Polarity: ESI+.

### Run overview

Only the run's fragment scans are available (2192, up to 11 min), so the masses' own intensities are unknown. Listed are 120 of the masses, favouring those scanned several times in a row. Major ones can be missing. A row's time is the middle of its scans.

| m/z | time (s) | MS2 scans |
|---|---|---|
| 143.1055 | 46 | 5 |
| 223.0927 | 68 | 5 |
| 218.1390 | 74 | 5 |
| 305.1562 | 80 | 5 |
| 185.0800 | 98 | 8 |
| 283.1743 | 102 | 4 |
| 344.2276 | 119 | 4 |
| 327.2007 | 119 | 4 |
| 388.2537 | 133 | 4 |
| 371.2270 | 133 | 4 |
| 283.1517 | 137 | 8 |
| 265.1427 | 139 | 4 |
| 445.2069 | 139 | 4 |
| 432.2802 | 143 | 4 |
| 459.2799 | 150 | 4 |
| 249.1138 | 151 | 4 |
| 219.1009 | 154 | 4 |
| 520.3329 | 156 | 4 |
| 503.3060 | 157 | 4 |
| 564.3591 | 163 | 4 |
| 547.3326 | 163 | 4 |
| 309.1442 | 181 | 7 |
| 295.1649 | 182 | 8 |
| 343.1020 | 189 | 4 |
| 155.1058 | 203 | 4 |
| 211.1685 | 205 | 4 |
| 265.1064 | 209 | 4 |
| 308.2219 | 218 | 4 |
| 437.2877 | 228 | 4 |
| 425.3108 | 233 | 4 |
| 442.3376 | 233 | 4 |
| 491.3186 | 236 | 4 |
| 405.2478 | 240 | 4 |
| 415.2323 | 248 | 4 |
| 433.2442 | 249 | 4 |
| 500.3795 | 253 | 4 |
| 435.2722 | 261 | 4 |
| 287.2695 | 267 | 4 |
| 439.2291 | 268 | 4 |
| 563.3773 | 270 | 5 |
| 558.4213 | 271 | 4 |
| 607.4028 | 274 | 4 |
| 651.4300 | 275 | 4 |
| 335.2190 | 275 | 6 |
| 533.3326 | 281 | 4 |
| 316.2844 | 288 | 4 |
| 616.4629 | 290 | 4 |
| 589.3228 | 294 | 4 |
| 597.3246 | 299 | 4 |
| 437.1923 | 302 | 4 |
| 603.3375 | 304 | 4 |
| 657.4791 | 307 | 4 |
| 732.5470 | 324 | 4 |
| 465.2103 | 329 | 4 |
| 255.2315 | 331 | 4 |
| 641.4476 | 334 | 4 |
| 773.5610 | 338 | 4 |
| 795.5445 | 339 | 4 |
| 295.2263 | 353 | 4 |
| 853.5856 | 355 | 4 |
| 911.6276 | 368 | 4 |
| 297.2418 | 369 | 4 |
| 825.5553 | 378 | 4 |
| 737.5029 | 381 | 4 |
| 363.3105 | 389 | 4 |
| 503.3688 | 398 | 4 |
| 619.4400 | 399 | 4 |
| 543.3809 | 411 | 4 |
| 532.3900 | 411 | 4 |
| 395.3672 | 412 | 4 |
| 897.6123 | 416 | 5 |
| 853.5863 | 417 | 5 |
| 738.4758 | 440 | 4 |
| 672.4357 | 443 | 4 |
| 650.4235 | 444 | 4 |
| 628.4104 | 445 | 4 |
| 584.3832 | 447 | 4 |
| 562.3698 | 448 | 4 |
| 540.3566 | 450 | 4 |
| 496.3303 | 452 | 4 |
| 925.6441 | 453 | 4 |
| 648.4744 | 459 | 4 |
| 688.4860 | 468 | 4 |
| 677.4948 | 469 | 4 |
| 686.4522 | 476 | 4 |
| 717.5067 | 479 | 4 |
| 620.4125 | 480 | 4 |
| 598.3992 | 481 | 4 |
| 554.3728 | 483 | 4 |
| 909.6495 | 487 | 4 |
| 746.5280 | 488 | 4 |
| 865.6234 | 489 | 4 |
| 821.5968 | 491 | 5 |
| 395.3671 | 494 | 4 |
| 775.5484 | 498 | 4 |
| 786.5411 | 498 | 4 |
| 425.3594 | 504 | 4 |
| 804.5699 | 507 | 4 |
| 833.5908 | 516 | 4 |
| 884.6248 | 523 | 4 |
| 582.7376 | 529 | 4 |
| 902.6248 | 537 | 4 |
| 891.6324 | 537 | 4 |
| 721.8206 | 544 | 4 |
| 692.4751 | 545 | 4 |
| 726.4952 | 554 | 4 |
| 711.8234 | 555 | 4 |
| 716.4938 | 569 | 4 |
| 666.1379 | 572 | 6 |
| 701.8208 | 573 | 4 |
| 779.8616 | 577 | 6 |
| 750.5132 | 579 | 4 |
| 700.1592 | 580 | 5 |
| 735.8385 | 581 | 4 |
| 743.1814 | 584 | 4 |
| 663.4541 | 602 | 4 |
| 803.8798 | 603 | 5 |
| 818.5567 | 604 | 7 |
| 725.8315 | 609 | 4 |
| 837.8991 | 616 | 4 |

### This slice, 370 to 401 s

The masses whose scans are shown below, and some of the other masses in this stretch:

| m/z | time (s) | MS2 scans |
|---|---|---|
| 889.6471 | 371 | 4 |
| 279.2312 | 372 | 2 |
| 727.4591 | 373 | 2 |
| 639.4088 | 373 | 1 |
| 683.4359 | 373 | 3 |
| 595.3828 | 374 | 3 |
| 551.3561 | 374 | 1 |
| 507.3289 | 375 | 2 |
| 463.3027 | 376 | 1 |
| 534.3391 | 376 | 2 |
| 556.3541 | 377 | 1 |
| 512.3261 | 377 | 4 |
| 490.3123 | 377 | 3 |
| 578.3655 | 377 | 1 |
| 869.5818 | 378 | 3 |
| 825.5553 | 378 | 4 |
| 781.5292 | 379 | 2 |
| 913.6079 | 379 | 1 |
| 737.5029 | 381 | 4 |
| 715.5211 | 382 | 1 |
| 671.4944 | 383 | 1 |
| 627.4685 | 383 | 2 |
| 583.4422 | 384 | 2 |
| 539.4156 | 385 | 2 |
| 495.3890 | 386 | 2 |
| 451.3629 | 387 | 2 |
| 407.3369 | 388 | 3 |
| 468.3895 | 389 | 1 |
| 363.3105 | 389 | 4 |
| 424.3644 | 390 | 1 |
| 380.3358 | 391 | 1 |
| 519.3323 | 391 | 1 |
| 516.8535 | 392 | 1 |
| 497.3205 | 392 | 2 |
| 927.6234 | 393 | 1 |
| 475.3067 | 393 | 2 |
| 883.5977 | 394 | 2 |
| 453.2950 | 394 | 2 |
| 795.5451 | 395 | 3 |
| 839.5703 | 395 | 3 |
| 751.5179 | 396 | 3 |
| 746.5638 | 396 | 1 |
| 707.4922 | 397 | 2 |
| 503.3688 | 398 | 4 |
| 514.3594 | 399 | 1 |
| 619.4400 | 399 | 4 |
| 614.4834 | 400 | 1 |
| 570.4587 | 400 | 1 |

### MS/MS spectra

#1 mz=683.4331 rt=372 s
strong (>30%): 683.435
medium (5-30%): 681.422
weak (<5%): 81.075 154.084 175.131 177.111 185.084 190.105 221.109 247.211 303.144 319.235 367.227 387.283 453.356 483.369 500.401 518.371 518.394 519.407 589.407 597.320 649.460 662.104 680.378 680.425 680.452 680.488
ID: Best ion formula, uncertain: C37H63O11+. This scan alone may not settle the call.

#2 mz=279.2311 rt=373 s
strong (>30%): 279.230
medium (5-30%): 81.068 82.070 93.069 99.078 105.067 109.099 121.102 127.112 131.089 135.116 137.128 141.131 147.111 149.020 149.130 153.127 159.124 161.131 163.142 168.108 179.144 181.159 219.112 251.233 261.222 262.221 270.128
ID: Fragments: 261.222 C18H29O+, 181.159 C12H21O+, 153.127 C10H17O+, 135.116 C10H15+, 127.112 C8H15O+, 93.069 C7H9+. Composition C18H31O2+; not identified further.

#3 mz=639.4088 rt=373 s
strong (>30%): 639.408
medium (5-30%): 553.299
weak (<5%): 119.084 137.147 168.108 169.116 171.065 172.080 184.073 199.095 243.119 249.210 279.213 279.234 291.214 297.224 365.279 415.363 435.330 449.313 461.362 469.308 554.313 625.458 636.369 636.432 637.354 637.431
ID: No confident match or formula.

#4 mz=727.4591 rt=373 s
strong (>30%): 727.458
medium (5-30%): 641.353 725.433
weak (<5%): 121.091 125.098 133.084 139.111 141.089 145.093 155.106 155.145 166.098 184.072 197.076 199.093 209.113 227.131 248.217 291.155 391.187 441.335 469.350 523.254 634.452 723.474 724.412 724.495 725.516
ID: Best ion formula, uncertain: C39H67O12+. This scan alone may not settle the call.

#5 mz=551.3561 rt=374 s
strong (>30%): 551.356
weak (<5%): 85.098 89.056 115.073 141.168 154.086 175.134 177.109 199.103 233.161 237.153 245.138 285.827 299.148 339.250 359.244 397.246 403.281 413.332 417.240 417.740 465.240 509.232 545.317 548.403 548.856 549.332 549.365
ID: Best ion formula, uncertain: C29H52NaO8+. This ion alone may not settle the call.

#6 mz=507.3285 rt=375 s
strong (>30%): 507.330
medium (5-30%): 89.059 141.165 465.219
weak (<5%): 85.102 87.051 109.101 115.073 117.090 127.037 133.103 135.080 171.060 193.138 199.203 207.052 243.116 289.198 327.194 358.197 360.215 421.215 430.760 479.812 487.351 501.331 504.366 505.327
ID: Composition C27H48NaO7+; not identified further. This ion alone may not settle the call.

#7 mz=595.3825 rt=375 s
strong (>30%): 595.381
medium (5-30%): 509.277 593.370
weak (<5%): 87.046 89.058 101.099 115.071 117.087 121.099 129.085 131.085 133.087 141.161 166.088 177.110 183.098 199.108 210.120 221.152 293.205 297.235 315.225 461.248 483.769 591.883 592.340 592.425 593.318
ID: Best ion formula, uncertain: C33H55O9+. This scan alone may not settle the call.

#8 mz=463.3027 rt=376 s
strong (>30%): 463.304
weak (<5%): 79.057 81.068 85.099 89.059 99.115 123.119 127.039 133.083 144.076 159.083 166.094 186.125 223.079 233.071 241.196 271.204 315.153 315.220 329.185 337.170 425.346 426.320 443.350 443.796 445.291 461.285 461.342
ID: Mass differences fit H2O to 445.291. Best ion formula, uncertain: C25H44NaO6+. This ion alone may not settle the call.

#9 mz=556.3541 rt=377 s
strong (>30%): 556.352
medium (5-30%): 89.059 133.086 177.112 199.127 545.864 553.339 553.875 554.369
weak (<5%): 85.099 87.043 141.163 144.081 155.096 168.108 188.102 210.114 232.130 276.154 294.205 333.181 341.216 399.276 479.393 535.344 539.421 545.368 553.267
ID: Low-mass fragments fit 144.081 C10H10N+, 133.086 C6H13O3+, 89.059 C4H9O2+.

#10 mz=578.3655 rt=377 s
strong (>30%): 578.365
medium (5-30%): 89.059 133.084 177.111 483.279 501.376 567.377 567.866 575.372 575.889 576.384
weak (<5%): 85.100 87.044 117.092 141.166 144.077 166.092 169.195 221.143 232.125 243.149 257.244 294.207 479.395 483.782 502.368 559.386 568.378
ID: Low-mass fragments fit 169.195 C12H25+, 89.059 C4H9O2+, 87.044 C4H7O2+, 85.100 C6H13+.

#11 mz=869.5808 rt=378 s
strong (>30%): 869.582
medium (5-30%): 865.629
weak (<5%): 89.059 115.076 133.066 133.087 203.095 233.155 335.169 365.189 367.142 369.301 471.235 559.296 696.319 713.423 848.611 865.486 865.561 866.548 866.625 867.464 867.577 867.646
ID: Best ion formula, uncertain: C42H86NaO16+. This ion alone may not settle the call.

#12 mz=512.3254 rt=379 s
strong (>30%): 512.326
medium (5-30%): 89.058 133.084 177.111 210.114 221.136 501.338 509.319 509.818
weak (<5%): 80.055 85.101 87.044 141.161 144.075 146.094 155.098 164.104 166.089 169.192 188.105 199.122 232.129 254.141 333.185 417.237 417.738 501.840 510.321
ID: Low-mass fragments fit 87.044 C4H7O2+, 85.101 C6H13+.

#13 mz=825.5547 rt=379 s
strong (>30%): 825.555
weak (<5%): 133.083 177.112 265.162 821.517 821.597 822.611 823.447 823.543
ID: Best ion formula, uncertain: C40H82NaO15+. This ion alone may not settle the call.

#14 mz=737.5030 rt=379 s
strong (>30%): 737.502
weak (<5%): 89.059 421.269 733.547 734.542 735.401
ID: Best ion formula, uncertain: C36H74NaO13+. This scan alone may not settle the call.

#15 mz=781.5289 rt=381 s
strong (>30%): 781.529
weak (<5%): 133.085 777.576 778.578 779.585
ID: Best ion formula, uncertain: C38H78NaO14+. This ion alone may not settle the call.

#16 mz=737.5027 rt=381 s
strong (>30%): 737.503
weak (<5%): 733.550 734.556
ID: Best ion formula, uncertain: C36H74NaO13+. This scan alone may not settle the call.

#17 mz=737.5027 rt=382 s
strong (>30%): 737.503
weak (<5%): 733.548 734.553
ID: Best ion formula, uncertain: C36H74NaO13+. This scan alone may not settle the call.

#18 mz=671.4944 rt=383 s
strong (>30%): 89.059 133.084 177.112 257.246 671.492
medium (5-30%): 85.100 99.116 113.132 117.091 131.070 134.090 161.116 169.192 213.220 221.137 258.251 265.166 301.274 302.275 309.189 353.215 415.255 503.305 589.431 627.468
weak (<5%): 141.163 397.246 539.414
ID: Assigned ions: 177.112 C8H17O4+, 89.059 C4H9O2+. C34H71O12+; most likely C34H70O12 as [M+H]+. No structure assigned.
Structure candidates for C34H70O12 [M+H]+, most likely first:
  0.45 CCCCCCCCCCCCOCCOCCOCCOCCOCCOCCOCCOCCOCCOCCOCCO
  0.55 other

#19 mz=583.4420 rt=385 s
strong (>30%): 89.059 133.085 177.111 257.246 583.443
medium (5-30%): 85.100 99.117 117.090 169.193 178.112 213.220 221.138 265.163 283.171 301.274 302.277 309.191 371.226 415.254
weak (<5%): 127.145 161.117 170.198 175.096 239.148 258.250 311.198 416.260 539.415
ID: Fragments: 257.246 C16H33O2+, 177.111 C8H17O4+, 133.085 C6H13O3+, 89.059 C4H9O2+. [M+H]+ of C30H62O10; a weak lead is Polidocanol, CCCCCCCCCCCCOCCOCCOCCOCCOCCOCCOCCOCCOCCO or something close to it.

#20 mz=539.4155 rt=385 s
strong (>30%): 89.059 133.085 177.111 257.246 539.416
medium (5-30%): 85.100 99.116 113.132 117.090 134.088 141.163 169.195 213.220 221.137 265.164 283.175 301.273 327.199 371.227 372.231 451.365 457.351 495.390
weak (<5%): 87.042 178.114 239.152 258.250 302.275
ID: Peaks explained: 371.227 C16H35O9+, 301.273 C18H37O3+, 257.246 C16H33O2+, 177.111 C8H17O4+, 133.085 C6H13O3+, 89.059 C4H9O2+. [M+H]+ of C28H58O9; a weak lead is Octaethylene glycol monododecyl ether, CCCCCCCCCCCCOCCOCCOCCOCCOCCOCCOCCOCCO or something close to it. Class: Organooxygen compounds.

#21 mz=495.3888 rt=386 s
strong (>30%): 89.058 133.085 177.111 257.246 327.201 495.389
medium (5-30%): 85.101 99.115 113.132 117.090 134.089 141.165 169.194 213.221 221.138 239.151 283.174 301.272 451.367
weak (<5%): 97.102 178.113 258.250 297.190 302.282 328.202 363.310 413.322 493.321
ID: Fragment formulas: 177.111 C8H17O4+, 133.085 C6H13O3+. C26H55O8+; most likely C26H54O8 as [M+H]+. No structure assigned.
Structure candidates for C26H54O8 [M+H]+, most likely first:
  0.48 Dodecylheptaglycol, CCCCCCCCCCCCOCCOCCOCCOCCOCCOCCOCCO
  0.52 other

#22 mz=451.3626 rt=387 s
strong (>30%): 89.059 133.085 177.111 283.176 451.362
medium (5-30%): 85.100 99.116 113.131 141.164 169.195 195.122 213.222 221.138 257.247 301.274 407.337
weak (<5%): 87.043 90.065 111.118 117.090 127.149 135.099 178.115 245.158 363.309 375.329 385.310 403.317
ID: Assigned ions: 301.274 C18H37O3+, 257.247 C16H33O2+, 169.195 C12H25+. [M+H]+ of C24H50O7; a weak lead is Hexaethylene glycol monododecyl ether, CCCCCCCCCCCCOCCOCCOCCOCCOCCOCCO or something close to it. Class: Organooxygen compounds.

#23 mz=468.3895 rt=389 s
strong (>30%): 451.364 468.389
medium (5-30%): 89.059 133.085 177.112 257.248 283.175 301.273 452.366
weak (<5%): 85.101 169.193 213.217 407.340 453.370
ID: Appears at about the same time as scan 22, and together they fit one molecule, C24H50O7, as [M+H]+ there and [M+NH4]+ here. Mass differences fit NH3 to 451.364. Assigned ions: 451.364 C24H51O7+, 283.175 C12H27O7+. [M+NH4]+ of C24H50O7; probably Hexaethylene glycol monododecyl ether, CCCCCCCCCCCCOCCOCCOCCOCCOCCOCCO or a near isomer.

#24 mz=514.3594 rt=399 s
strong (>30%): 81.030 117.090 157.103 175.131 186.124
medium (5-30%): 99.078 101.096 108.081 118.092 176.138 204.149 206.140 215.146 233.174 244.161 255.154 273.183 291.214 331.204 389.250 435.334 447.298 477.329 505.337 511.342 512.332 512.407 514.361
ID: Low-mass fragments fit 108.081 C7H10N+, 101.096 C6H13O+.

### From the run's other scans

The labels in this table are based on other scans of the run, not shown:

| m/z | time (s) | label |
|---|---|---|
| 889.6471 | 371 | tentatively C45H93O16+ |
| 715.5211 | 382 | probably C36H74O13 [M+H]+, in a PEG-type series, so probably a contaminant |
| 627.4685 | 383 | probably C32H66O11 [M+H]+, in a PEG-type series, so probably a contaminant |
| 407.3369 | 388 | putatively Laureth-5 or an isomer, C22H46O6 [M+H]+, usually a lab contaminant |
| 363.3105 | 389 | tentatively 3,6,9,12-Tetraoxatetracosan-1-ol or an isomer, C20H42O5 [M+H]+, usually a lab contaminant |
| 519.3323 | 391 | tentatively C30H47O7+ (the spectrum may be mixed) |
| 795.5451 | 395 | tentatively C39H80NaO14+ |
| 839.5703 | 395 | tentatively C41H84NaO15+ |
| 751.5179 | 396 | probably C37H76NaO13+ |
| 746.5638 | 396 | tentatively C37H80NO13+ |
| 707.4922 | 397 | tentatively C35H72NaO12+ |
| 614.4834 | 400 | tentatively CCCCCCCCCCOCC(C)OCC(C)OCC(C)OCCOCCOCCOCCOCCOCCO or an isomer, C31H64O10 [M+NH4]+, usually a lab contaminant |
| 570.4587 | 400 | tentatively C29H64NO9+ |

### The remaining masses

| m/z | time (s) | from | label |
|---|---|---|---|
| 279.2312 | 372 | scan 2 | probably C18H31O2+ |
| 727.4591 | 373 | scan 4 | tentatively C39H67O12+ |
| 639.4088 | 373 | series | likely an ethoxylated polymer, one of a series 44.026 Da apart in neutral mass |
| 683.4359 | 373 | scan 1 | tentatively C37H63O11+, in a PEG-type series, so probably a contaminant |
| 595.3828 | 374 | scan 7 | tentatively C33H55O9+, in a PEG-type series, so probably a contaminant |
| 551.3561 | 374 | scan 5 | tentatively C29H52NaO8+, in a PEG-type series, so probably a contaminant |
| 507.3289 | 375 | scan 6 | probably C27H48NaO7+, in a PEG-type series, so probably a contaminant |
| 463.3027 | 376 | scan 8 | tentatively C25H44NaO6+, in a PEG-type series, so probably a contaminant |
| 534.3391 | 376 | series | likely an ethoxylated polymer, one of a series 44.026 Da apart in neutral mass |
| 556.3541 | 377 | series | likely an ethoxylated polymer, one of a series 44.026 Da apart in neutral mass |
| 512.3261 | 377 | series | likely an ethoxylated polymer, one of a series 44.026 Da apart in neutral mass |
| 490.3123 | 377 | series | likely an ethoxylated polymer, one of a series 44.026 Da apart in neutral mass |
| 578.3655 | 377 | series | likely an ethoxylated polymer, one of a series 44.026 Da apart in neutral mass |
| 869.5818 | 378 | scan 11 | tentatively C42H86NaO16+, in a PEG-type series, so probably a contaminant |
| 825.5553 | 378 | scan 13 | tentatively C40H82NaO15+, in a PEG-type series, so probably a contaminant |
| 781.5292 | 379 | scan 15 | tentatively C38H78NaO14+, in a PEG-type series, so probably a contaminant |
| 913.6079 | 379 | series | likely an ethoxylated polymer, one of a series 44.026 Da apart in neutral mass |
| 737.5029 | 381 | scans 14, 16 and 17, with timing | probably [M+Na]+ of the molecule that gives 715.5211 (C36H74O13), in a PEG-type series, so probably a contaminant |
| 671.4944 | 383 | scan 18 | probably C34H70O12 [M+H]+, in a PEG-type series, so probably a contaminant |
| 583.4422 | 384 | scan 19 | tentatively Polidocanol or an isomer, C30H62O10 [M+H]+, usually a lab contaminant |
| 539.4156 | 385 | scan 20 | tentatively Octaethylene glycol monododecyl ether or an isomer, C28H58O9 [M+H]+, usually a lab contaminant |
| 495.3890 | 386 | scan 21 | probably C26H54O8 [M+H]+, in a PEG-type series, so probably a contaminant |
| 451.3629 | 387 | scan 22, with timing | probably [M+H]+ of the molecule that gives 468.3895 (likely Hexaethylene glycol monododecyl ether or an isomer), usually a lab contaminant |
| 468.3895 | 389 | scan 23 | likely Hexaethylene glycol monododecyl ether or an isomer, C24H50O7 [M+NH4]+, usually a lab contaminant |
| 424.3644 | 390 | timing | probably [M+NH4]+ of the molecule that gives 407.3369 (putatively Laureth-5 or an isomer), usually a lab contaminant |
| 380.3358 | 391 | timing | probably [M+NH4]+ of the molecule that gives 363.3105 (tentatively 3,6,9,12-Tetraoxatetracosan-1-ol or an isomer), usually a lab contaminant |
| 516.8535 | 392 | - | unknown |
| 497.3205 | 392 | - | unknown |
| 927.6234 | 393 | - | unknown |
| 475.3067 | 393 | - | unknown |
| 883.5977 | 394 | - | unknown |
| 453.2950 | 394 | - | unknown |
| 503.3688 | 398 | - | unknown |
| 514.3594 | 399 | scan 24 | unknown |
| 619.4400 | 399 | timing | probably [M+Na]+ of the molecule that gives 614.4834 (C31H64O10), usually a lab contaminant |

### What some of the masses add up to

- At 382 s, 2 masses probably come from one molecule, C36H74O13, in a PEG-type series, so probably a contaminant: 715.5211 [M+H]+ and 737.5029 [M+Na]+.
- At 388 s, 2 masses probably come from one molecule, putatively Laureth-5 or an isomer (C22H46O6), usually a lab contaminant: 407.3369 [M+H]+ and 424.3644 [M+NH4]+.
- At 389 s, 2 masses probably come from one molecule, likely Hexaethylene glycol monododecyl ether or an isomer (C24H50O7), usually a lab contaminant: 468.3895 [M+NH4]+ and 451.3629 [M+H]+.
- At 389 s, 2 masses probably come from one molecule, tentatively 3,6,9,12-Tetraoxatetracosan-1-ol or an isomer (C20H42O5), usually a lab contaminant: 363.3105 [M+H]+ and 380.3358 [M+NH4]+.
- At 400 s, 2 masses probably come from one molecule, tentatively CCCCCCCCCCOCC(C)OCC(C)OCC(C)OCCOCCOCCOCCOCCOCCO or an isomer (C31H64O10), usually a lab contaminant: 614.4834 [M+NH4]+ and 619.4400 [M+Na]+.